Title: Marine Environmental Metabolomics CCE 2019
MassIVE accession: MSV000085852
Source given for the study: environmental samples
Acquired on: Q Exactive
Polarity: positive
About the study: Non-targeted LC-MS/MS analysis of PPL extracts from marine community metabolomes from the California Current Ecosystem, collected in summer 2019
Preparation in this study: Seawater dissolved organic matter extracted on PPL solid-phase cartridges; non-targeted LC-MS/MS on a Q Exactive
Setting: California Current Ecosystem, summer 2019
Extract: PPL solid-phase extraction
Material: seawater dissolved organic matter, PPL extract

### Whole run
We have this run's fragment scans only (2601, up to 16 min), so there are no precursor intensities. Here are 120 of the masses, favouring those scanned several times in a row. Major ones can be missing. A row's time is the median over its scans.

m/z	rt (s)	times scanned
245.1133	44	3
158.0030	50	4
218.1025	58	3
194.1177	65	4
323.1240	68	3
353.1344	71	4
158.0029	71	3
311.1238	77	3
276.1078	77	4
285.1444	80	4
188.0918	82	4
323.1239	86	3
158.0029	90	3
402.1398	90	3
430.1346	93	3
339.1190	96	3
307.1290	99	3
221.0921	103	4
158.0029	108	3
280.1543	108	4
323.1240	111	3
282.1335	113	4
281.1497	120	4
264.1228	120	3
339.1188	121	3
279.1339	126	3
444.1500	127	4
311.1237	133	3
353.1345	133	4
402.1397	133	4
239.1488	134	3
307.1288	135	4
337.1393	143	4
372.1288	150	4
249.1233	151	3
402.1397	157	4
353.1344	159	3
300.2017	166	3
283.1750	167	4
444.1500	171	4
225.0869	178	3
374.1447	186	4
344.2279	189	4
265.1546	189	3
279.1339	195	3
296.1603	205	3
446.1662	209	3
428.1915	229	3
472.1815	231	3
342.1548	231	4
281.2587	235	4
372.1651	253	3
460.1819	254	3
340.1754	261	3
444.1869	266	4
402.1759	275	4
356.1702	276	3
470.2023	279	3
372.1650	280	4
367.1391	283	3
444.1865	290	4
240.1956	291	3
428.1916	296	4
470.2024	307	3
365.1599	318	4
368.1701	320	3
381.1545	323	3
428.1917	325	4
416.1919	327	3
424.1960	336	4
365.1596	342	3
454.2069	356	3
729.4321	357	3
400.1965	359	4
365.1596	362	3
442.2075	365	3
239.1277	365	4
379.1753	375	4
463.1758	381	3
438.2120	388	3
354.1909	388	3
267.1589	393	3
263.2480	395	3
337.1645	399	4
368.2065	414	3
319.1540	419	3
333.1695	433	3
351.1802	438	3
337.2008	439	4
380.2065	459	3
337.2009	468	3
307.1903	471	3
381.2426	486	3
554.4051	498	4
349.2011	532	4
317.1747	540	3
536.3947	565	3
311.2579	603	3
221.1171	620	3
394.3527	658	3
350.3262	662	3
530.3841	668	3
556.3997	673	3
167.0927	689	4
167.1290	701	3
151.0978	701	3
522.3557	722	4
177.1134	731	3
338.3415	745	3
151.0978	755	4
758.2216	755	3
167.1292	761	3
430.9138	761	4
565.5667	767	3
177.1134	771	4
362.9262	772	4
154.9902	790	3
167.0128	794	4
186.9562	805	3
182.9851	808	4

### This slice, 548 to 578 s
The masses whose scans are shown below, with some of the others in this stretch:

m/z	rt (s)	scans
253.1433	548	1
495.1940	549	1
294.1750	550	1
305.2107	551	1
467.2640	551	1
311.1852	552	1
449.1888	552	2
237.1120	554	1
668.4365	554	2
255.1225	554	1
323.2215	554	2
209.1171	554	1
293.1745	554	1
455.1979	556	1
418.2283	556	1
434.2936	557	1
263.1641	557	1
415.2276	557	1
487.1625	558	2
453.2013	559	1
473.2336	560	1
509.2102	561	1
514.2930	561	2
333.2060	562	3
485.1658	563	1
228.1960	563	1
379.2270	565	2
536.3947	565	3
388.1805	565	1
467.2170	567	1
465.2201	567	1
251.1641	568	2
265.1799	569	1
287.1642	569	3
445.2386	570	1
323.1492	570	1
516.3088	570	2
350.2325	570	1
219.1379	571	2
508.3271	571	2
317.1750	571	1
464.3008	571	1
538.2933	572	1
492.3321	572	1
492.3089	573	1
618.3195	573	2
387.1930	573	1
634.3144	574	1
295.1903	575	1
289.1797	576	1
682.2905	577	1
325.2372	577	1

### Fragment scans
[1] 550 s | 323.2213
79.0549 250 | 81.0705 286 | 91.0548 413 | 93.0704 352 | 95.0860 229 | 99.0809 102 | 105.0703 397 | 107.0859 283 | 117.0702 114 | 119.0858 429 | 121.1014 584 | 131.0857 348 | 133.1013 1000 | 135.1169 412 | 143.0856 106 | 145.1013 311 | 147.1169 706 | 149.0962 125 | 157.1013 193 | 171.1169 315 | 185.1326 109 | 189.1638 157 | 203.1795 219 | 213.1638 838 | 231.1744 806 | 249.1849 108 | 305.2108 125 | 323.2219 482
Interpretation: The ion is C19H31O4+.
Assigned peaks: m/z 79.0549 C6H7+; m/z 81.0705 C6H9+; m/z 91.0548 C7H7+; m/z 93.0704 C7H9+; m/z 95.0860 C7H11+; m/z 99.0809 C6H11O+; m/z 105.0703 C8H9+; m/z 107.0859 C8H11+; m/z 117.0702 C9H9+; m/z 119.0858 C9H11+; m/z 131.0857 C10H11+; m/z 135.1169 C10H15+; m/z 143.0856 C11H11+; m/z 147.1169 C11H15+; m/z 149.0962 C10H13O+; m/z 157.1013 C12H13+; m/z 171.1169 C13H15+; m/z 189.1638 C14H21+; m/z 203.1795 C15H23+; m/z 213.1638 C16H21+; m/z 231.1744 C16H23O+ loss of C3H8O3; m/z 249.1849 C16H25O2+ loss of C3H6O2; m/z 323.2219 C19H31O4+ precursor

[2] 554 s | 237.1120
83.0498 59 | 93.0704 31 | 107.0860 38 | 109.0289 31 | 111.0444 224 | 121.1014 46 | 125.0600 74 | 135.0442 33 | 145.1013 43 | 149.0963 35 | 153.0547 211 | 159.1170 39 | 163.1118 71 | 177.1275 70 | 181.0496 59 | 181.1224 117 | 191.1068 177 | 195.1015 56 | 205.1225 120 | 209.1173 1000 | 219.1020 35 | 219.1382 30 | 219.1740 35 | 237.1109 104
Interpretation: The ion is C13H17O4+.
Assigned peaks: m/z 83.0498 C5H7O+; m/z 111.0444 C6H7O2+; m/z 125.0600 C7H9O2+; m/z 153.0547 C8H9O3+ loss of C5H8O; m/z 163.1118 C11H15O+ loss of C2H2O3; m/z 181.0496 C9H9O4+ loss of C4H8; m/z 181.1224 C11H17O2+ loss of C2O2; m/z 191.1068 C12H15O2+ loss of CH2O2; m/z 195.1015 C11H15O3+ loss of C2H2O; m/z 209.1173 C12H17O3+ loss of CO; m/z 237.1109 C13H17O4+ precursor

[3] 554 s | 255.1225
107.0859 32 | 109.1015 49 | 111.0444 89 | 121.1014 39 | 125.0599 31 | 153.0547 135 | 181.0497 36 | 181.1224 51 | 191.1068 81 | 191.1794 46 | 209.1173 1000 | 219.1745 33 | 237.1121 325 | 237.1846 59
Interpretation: C13H19O5+; most likely C13H18O5 as [M+H]+. No structure assigned.
Assigned peaks: m/z 109.1015 C8H13+; m/z 111.0444 C6H7O2+; m/z 153.0547 C8H9O3+; m/z 181.1224 C11H17O2+ loss of C2H2O3; m/z 191.1068 C12H15O2+ loss of CH2O2 + H2O; m/z 209.1173 C12H17O3+ loss of CH2O2; m/z 237.1121 C13H17O4+ loss of H2O

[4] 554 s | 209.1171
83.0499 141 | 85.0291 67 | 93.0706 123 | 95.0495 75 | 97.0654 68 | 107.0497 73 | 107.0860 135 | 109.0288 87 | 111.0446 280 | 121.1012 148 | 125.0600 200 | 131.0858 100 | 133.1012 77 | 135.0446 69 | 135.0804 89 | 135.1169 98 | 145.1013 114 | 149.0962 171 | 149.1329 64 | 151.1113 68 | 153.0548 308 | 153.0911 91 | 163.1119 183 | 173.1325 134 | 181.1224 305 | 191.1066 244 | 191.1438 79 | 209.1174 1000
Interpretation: The ion is C12H17O3+.
Assigned peaks: m/z 83.0499 C5H7O+; m/z 85.0291 C4H5O2+; m/z 93.0706 C7H9+; m/z 95.0495 C6H7O+; m/z 97.0654 C6H9O+; m/z 107.0497 C7H7O+; m/z 107.0860 C8H11+; m/z 109.0288 C6H5O2+; m/z 111.0446 C6H7O2+ loss of C6H10O; m/z 125.0600 C7H9O2+ loss of C5H8O; m/z 131.0858 C10H11+ loss of C2H6O3; m/z 135.0446 C8H7O2+ loss of C4H10O; m/z 135.0804 C9H11O+ loss of C3H6O2; m/z 135.1169 C10H15+ loss of C2H2O3; m/z 149.0962 C10H13O+ loss of C2H4O2; m/z 151.1113 C10H15O+ loss of C2H2O2; m/z 153.0548 C8H9O3+ loss of C4H8; m/z 153.0911 C9H13O2+ loss of C3H4O; m/z 163.1119 C11H15O+ loss of CH2O2; m/z 181.1224 C11H17O2+ loss of CO; m/z 191.1066 C12H15O2+ loss of H2O; m/z 209.1174 C12H17O3+ precursor

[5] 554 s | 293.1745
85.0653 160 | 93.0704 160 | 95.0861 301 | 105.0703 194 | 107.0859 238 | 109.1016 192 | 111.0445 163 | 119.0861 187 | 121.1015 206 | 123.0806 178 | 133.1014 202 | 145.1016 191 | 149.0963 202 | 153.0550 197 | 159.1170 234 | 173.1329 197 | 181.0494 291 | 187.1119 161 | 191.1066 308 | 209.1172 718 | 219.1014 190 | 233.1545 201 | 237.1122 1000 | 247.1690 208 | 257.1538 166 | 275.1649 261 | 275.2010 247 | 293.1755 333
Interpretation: The ion is C17H25O4+.
Assigned peaks: m/z 85.0653 C5H9O+; m/z 93.0704 C7H9+; m/z 95.0861 C7H11+; m/z 105.0703 C8H9+; m/z 107.0859 C8H11+; m/z 109.1016 C8H13+; m/z 111.0445 C6H7O2+; m/z 119.0861 C9H11+; m/z 123.0806 C8H11O+; m/z 149.0963 C10H13O+; m/z 153.0550 C8H9O3+; m/z 159.1170 C12H15+; m/z 173.1329 C13H17+; m/z 181.0494 C9H9O4+; m/z 187.1119 C13H15O+; m/z 191.1066 C12H15O2+; m/z 209.1172 C12H17O3+ loss of C5H8O; m/z 219.1014 C13H15O3+ loss of C4H10O; m/z 233.1545 C15H21O2+ loss of C2H4O2; m/z 237.1122 C13H17O4+ loss of C4H8; m/z 247.1690 C16H23O2+ loss of CH2O2; m/z 257.1538 C17H21O2+ loss of 2 H2O; m/z 275.1649 C17H23O3+ loss of H2O; m/z 293.1755 C17H25O4+ precursor

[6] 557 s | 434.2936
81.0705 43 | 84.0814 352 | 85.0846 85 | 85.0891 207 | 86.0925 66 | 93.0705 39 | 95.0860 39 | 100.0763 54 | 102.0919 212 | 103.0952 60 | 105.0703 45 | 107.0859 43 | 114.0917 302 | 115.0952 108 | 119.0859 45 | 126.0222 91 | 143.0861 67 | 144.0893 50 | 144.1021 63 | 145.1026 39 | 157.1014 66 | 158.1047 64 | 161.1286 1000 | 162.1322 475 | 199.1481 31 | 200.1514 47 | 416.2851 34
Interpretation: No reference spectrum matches. Formula: undetermined. Small ions: 161.1286 C7H17N2O2+, 157.1014 C12H13+, 144.1021 C7H14NO2+, 143.0861 C11H11+, 114.0917 C6H12NO+, 102.0919 C5H12NO+, 100.0763 C5H10NO+, 84.0814 C5H10N+. Often a marker: 84.0814 (lysine or pipecolate immonium); isomers are possible.

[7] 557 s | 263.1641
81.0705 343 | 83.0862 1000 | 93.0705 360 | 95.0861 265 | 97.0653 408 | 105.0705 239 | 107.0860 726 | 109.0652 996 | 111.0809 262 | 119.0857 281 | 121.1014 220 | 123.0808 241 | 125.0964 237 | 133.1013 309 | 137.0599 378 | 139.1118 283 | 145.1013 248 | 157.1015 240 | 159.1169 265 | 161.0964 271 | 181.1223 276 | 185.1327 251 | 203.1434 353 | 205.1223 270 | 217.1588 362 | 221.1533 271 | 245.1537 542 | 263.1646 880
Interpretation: The ion is C16H23O3+.
Assigned peaks: m/z 81.0705 C6H9+; m/z 83.0862 C6H11+; m/z 93.0705 C7H9+; m/z 95.0861 C7H11+; m/z 97.0653 C6H9O+; m/z 105.0705 C8H9+; m/z 107.0860 C8H11+; m/z 109.0652 C7H9O+; m/z 111.0809 C7H11O+; m/z 119.0857 C9H11+; m/z 123.0808 C8H11O+; m/z 125.0964 C8H13O+; m/z 137.0599 C8H9O2+; m/z 139.1118 C9H15O+; m/z 157.1015 C12H13+; m/z 159.1169 C12H15+; m/z 161.0964 C11H13O+; m/z 181.1223 C11H17O2+ loss of C5H6O; m/z 185.1327 C14H17+ loss of C2H6O3; m/z 203.1434 C14H19O+ loss of C2H4O2; m/z 205.1223 C13H17O2+ loss of C3H6O; m/z 217.1588 C15H21O+ loss of CH2O2; m/z 221.1533 C14H21O2+ loss of C2H2O; m/z 245.1537 C16H21O2+ loss of H2O; m/z 263.1646 C16H23O3+ precursor

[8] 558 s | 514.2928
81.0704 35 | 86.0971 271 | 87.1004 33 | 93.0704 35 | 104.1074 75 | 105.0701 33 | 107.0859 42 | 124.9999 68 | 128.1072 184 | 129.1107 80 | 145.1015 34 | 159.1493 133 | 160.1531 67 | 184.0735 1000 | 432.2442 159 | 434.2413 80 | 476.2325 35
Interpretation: Fragments are those of a lysophosphatidylcholine. Mass fits LPC 18:5, C26H44NO7P, as [M+H]+.
Assigned peaks: m/z 86.0971 C5H12N+; m/z 104.1074 C5H14NO+; m/z 107.0859 C8H11+; m/z 124.9999 C2H6O4P+; m/z 128.1072 C7H14NO+; m/z 184.0735 C5H15NO4P+; m/z 432.2442 C25H37O4P+•

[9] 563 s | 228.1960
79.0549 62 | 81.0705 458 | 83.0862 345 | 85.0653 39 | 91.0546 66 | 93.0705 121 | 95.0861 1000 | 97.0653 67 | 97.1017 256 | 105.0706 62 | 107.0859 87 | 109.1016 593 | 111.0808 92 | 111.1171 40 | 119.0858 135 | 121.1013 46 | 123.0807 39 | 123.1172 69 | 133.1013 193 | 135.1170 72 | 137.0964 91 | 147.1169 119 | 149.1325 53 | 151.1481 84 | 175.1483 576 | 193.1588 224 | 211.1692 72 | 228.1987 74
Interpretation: The ion is C13H26NO2+.
Assigned peaks: m/z 79.0549 C6H7+; m/z 81.0705 C6H9+; m/z 83.0862 C6H11+; m/z 91.0546 C7H7+; m/z 93.0705 C7H9+; m/z 95.0861 C7H11+; m/z 97.0653 C6H9O+; m/z 97.1017 C7H13+; m/z 105.0706 C8H9+; m/z 107.0859 C8H11+; m/z 109.1016 C8H13+; m/z 111.0808 C7H11O+; m/z 111.1171 C8H15+; m/z 119.0858 C9H11+; m/z 123.1172 C9H15+; m/z 135.1170 C10H15+; m/z 147.1169 C11H15+; m/z 149.1325 C11H17+; m/z 151.1481 C11H19+ loss of C2H7NO2; m/z 175.1483 C13H19+ loss of 2 H2O + NH3; m/z 193.1588 C13H21O+ loss of H2O + NH3; m/z 211.1692 C13H23O2+ loss of NH3; m/z 228.1987 C13H26NO2+ precursor

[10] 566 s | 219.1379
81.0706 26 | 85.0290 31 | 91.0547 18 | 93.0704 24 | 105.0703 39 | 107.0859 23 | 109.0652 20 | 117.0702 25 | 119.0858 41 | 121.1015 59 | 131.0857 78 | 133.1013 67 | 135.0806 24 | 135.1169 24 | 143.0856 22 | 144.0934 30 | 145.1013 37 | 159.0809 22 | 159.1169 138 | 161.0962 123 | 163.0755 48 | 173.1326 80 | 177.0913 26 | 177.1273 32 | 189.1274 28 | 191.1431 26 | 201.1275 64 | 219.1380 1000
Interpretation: The ion is C14H19O2+.
Assigned peaks: m/z 81.0706 C6H9+; m/z 85.0290 C4H5O2+; m/z 91.0547 C7H7+; m/z 93.0704 C7H9+; m/z 105.0703 C8H9+; m/z 107.0859 C8H11+; m/z 109.0652 C7H9O+; m/z 117.0702 C9H9+; m/z 119.0858 C9H11+; m/z 131.0857 C10H11+ loss of C4H8O2; m/z 135.0806 C9H11O+ loss of C5H8O; m/z 135.1169 C10H15+ loss of C4H4O2; m/z 143.0856 C11H11+ loss of C3H8O2; m/z 144.0934 C11H12+•; m/z 159.0809 C11H11O+ loss of C3H8O; m/z 159.1169 C12H15+ loss of C2H4O2; m/z 161.0962 C11H13O+ loss of C3H6O; m/z 163.0755 C10H11O2+ loss of C4H8; m/z 173.1326 C13H17+ loss of CH2O2; m/z 177.0913 C11H13O2+ loss of C3H6; m/z 177.1273 C12H17O+ loss of C2H2O; m/z 189.1274 C13H17O+ loss of CH2O; m/z 191.1431 C13H19O+ loss of CO; m/z 201.1275 C14H17O+ loss of H2O; m/z 219.1380 C14H19O2+ precursor

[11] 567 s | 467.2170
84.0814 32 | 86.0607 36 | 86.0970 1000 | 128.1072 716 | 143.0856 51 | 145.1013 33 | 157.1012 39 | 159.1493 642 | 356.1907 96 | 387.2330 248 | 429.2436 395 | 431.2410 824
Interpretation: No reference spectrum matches. Formula: undetermined. Losses from the precursor: HCl to 431.2410. Small ions: 159.1493 C8H19N2O+, 143.0856 C11H11+, 128.1072 C7H14NO+, 86.0970 C5H12N+. Often a marker: 86.0970 (leucine or isoleucine immonium); isomers are possible.

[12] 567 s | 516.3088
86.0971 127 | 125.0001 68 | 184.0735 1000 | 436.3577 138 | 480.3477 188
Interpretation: lysophosphatidylcholine; LPC 18:4; C26H46NO7P; [M+H]+. The chain is known only by its carbons and double bonds.
Assigned peaks: m/z 86.0971 C5H12N+; m/z 125.0001 C2H6O4P+; m/z 184.0735 C5H15NO4P+

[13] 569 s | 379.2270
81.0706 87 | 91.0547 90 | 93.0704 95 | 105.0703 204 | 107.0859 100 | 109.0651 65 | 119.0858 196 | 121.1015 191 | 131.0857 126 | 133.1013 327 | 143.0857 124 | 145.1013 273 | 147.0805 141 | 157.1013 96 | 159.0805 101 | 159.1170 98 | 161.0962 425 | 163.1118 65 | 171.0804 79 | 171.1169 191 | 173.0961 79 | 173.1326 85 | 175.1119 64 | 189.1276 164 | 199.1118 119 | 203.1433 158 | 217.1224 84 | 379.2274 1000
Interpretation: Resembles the [M+H]+ spectrum of 4-Androsten-11beta-ol-3,17-dione (CC12CC(O)C3C(CCC4=CC(=O)CCC43C)C1CCC2=O, m/z 303.1955); the precursor differs by +C6H4. Ion C25H31O3+, neutral C25H30O3. Treat the relationship as a lead only.
Assigned peaks: m/z 81.0706 C6H9+; m/z 91.0547 C7H7+; m/z 93.0704 C7H9+; m/z 105.0703 C8H9+; m/z 107.0859 C8H11+; m/z 109.0651 C7H9O+; m/z 119.0858 C9H11+; m/z 131.0857 C10H11+; m/z 143.0857 C11H11+; m/z 147.0805 C10H11O+; m/z 157.1013 C12H13+; m/z 159.0805 C11H11O+; m/z 159.1170 C12H15+; m/z 161.0962 C11H13O+; m/z 163.1118 C11H15O+; m/z 171.0804 C12H11O+; m/z 171.1169 C13H15+; m/z 173.0961 C12H13O+; m/z 175.1119 C12H15O+; m/z 189.1276 C13H17O+; m/z 199.1118 C14H15O+; m/z 379.2274 C25H31O3+ precursor

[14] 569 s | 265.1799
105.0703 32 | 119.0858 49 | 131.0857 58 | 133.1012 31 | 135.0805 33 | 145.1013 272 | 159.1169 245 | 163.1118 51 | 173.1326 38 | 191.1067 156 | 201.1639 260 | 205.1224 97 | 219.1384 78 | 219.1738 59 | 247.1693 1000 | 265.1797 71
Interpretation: C16H25O3+; most likely C16H24O3 as [M+H]+. No structure assigned.
Assigned peaks: m/z 119.0858 C9H11+; m/z 131.0857 C10H11+; m/z 159.1169 C12H15+; m/z 163.1118 C11H15O+; m/z 191.1067 C12H15O2+ loss of C4H10O; m/z 201.1639 C15H21+ loss of CH2O2 + H2O; m/z 205.1224 C13H17O2+ loss of C3H8O; m/z 219.1384 C14H19O2+ loss of C2H6O; m/z 247.1693 C16H23O2+ loss of H2O; m/z 265.1797 C16H25O3+ precursor

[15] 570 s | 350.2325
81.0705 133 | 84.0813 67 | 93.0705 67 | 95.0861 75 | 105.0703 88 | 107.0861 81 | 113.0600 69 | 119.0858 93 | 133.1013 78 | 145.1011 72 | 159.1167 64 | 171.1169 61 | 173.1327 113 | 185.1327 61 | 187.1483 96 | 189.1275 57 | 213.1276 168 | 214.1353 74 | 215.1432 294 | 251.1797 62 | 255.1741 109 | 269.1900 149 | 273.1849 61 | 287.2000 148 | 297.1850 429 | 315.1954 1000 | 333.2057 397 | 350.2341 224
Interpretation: C20H32NO4+; most likely C20H28O4 as [M+NH4]+. No structure assigned.
Assigned peaks: m/z 81.0705 C6H9+; m/z 93.0705 C7H9+; m/z 95.0861 C7H11+; m/z 105.0703 C8H9+; m/z 107.0861 C8H11+; m/z 113.0600 C6H9O2+; m/z 119.0858 C9H11+; m/z 159.1167 C12H15+; m/z 171.1169 C13H15+; m/z 173.1327 C13H17+; m/z 185.1327 C14H17+; m/z 187.1483 C14H19+; m/z 189.1275 C13H17O+; m/z 215.1432 C15H19O+; m/z 251.1797 C19H23+; m/z 255.1741 C18H23O+; m/z 269.1900 C19H25O+; m/z 273.1849 C18H25O2+ loss of C2H7NO2; m/z 297.1850 C20H25O2+ loss of 2 H2O + NH3; m/z 315.1954 C20H27O3+ loss of H2O + NH3; m/z 350.2341 C20H32NO4+ precursor

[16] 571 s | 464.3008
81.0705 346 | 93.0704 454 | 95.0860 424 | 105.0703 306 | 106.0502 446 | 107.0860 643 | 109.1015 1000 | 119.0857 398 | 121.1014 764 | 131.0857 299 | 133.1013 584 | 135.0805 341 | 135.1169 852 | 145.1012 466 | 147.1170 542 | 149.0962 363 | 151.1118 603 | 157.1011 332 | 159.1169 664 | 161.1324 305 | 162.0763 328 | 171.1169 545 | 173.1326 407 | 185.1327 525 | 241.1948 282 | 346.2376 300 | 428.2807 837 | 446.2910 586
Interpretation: The ion is C26H42NO6+.
Assigned peaks: m/z 81.0705 C6H9+; m/z 93.0704 C7H9+; m/z 95.0860 C7H11+; m/z 105.0703 C8H9+; m/z 106.0502 C3H8NO3+; m/z 107.0860 C8H11+; m/z 109.1015 C8H13+; m/z 119.0857 C9H11+; m/z 131.0857 C10H11+; m/z 135.0805 C9H11O+; m/z 135.1169 C10H15+; m/z 147.1170 C11H15+; m/z 149.0962 C10H13O+; m/z 151.1118 C10H15O+; m/z 157.1011 C12H13+; m/z 159.1169 C12H15+; m/z 161.1324 C12H17+; m/z 162.0763 C6H12NO4+; m/z 171.1169 C13H15+; m/z 173.1326 C13H17+; m/z 185.1327 C14H17+; m/z 428.2807 C26H38NO4+ loss of 2 H2O; m/z 446.2910 C26H40NO5+ loss of H2O

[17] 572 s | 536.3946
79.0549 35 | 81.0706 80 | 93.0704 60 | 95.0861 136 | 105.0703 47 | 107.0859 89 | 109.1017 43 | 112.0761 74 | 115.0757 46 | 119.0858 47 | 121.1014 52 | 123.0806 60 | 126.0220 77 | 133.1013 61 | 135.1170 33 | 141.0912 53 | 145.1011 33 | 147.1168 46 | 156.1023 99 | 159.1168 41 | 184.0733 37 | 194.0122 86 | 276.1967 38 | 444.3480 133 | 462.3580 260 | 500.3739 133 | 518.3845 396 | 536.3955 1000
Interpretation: The ion is C31H54NO6+.
Assigned peaks: m/z 79.0549 C6H7+; m/z 81.0706 C6H9+; m/z 93.0704 C7H9+; m/z 95.0861 C7H11+; m/z 105.0703 C8H9+; m/z 107.0859 C8H11+; m/z 109.1017 C8H13+; m/z 112.0761 C6H10NO+; m/z 115.0757 C6H11O2+; m/z 119.0858 C9H11+; m/z 123.0806 C8H11O+; m/z 135.1170 C10H15+; m/z 141.0912 C8H13O2+; m/z 147.1168 C11H15+; m/z 156.1023 C8H14NO2+; m/z 159.1168 C12H15+; m/z 276.1967 C17H26NO2+; m/z 444.3480 C28H46NO3+ loss of C3H8O3; m/z 462.3580 C28H48NO4+ loss of C3H6O2; m/z 500.3739 C31H50NO4+ loss of 2 H2O; m/z 518.3845 C31H52NO5+ loss of H2O; m/z 536.3955 C31H54NO6+ precursor

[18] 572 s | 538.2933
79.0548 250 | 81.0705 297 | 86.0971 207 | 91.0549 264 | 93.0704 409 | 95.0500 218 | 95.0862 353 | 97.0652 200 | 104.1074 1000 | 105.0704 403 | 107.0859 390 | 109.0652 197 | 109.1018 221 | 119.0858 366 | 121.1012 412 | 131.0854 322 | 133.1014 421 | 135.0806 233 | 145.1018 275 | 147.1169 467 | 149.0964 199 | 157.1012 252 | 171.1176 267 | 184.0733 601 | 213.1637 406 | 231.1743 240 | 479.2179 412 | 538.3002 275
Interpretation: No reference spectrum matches. Formula: undetermined. Small ions: 171.1176 C13H15+, 157.1012 C12H13+, 149.0964 C10H13O+, 147.1169 C11H15+, 135.0806 C9H11O+, 119.0858 C9H11+, 109.1018 C8H13+, 109.0652 C7H9O+, 107.0859 C8H11+, 105.0704 C8H9+, 104.1074 C5H14NO+, 97.0652 C6H9O+, 95.0862 C7H11+, 93.0704 C7H9+, 91.0549 C7H7+, 86.0971 C5H12N+, 81.0705 C6H9+, 79.0548 C6H7+. Often a marker: 104.1074 (choline), 91.0549 (benzyl or tropylium); isomers are possible.

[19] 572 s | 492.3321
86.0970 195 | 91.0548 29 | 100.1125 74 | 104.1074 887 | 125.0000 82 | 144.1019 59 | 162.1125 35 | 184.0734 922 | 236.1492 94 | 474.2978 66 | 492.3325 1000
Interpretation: Level 3: LDGTS 18:5 | C28H45NO6 | [M+H]+.
Assigned peaks: m/z 100.1125 C6H14N+; m/z 144.1019 C7H14NO2+; m/z 236.1492 C10H22NO5+; m/z 492.3325 C28H46NO6+ precursor

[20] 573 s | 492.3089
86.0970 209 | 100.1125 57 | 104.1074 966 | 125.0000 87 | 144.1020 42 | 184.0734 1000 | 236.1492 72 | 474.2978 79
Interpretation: [M+H]+ of LPC 16:2, C24H46NO7P (rule-based lipid annotation).
Assigned peaks: m/z 86.0970 C5H12N+; m/z 100.1125 C6H14N+; m/z 104.1074 C5H14NO+; m/z 125.0000 C2H6O4P+; m/z 144.1020 C7H14NO2+; m/z 184.0734 C5H15NO4P+

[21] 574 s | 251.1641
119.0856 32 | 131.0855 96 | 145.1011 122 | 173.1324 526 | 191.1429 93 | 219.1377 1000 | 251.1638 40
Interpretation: C15H23O3+; most likely C15H22O3 as [M+H]+. No structure assigned.
Assigned peaks: m/z 131.0855 C10H11+; m/z 173.1324 C13H17+ loss of C2H6O3; m/z 191.1429 C13H19O+ loss of C2H4O2; m/z 219.1377 C14H19O2+ loss of CH4O; m/z 251.1638 C15H23O3+ precursor
Candidates for C15H22O3 [M+H]+, with the chance of each: C=C1C2CCC(C)(C)C1CCC(=O)C2C(=O)OC 6%; 3-(2-adamantyl)-2-(methoxymethyl)prop-2-enoic acid, COCC(=CC1C2CC3CC(C2)CC1C3)C(=O)O 4%; other 90%

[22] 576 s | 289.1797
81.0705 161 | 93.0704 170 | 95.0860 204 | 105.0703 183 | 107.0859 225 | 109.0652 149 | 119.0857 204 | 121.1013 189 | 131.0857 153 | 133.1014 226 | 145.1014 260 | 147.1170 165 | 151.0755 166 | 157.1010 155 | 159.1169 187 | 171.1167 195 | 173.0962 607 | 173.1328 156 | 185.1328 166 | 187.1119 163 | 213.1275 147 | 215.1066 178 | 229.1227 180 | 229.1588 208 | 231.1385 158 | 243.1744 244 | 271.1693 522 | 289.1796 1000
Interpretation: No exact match. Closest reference: 3,8,12,16-tetramethyl-7,18-dioxatricyclo[13.3.0.06,8]octadeca-2,11,15-trien-17-one, CC1=CCCC2(C)OC2CCC(C)=CC2OC(=O)C(C)=C2CC1 ([M+H]+ 317.2111), shifted by -28.0313 (-C2H4). Likely C18H24O3, observed as [M+H]+. Treat the relationship as a lead only.
Assigned peaks: m/z 81.0705 C6H9+; m/z 93.0704 C7H9+; m/z 95.0860 C7H11+; m/z 105.0703 C8H9+; m/z 107.0859 C8H11+; m/z 119.0857 C9H11+; m/z 131.0857 C10H11+; m/z 147.1170 C11H15+; m/z 157.1010 C12H13+; m/z 159.1169 C12H15+; m/z 171.1167 C13H15+; m/z 173.0962 C12H13O+; m/z 173.1328 C13H17+; m/z 185.1328 C14H17+; m/z 213.1275 C15H17O+ loss of C3H8O2; m/z 229.1588 C16H21O+ loss of C2H4O2; m/z 243.1744 C17H23O+ loss of CH2O2; m/z 271.1693 C18H23O2+ loss of H2O; m/z 289.1796 C18H25O3+ precursor

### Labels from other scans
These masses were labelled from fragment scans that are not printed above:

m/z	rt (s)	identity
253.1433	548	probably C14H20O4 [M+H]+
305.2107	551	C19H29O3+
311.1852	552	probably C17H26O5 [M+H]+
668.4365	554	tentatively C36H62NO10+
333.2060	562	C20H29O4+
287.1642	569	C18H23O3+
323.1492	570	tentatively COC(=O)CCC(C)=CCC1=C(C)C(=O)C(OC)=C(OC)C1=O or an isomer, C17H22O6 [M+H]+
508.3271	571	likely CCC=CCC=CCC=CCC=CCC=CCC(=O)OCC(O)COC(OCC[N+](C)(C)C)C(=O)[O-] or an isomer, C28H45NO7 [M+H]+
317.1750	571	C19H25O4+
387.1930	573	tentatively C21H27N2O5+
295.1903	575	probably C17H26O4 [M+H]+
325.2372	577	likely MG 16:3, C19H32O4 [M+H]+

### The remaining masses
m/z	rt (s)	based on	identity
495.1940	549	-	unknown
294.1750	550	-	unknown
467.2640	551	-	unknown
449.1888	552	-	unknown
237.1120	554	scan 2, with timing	probably [M+H-H2O]+ of the molecule that gives 255.1225 (C13H18O5)
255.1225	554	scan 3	probably C13H18O5 [M+H]+
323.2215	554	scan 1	C19H31O4+
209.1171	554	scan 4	C12H17O3+
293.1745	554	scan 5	C17H25O4+
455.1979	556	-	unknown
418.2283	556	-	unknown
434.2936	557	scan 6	unknown
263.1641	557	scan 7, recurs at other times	C16H23O3+ (perhaps background, or a peak's tail)
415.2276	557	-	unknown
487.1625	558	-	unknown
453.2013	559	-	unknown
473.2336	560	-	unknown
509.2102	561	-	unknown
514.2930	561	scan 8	LPC 18:5, C26H44NO7P [M+H]+
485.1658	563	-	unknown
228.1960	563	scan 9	C13H26NO2+
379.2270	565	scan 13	probably C25H30O3 [M+H]+
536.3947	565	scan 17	C31H54NO6+
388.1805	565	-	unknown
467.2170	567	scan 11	unknown
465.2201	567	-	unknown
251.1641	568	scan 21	probably C15H22O3 [M+H]+
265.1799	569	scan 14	probably C16H24O3 [M+H]+
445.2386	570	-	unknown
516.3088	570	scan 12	LPC 18:4, C26H46NO7P [M+H]+
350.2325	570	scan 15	probably C20H28O4 [M+NH4]+
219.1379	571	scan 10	C14H19O2+
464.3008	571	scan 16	C26H42NO6+
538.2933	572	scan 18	unknown
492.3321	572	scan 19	LDGTS 18:5, C28H45NO6 [M+H]+
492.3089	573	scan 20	LPC 16:2, C24H46NO7P [M+H]+
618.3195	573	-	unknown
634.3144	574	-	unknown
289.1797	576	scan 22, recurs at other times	probably C18H24O3 [M+H]+ (perhaps background, or a peak's tail)
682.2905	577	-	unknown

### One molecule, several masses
- At 554 s, 2 masses probably come from one molecule, C13H18O5: 255.1225 [M+H]+ and 237.1120 [M+H-H2O]+.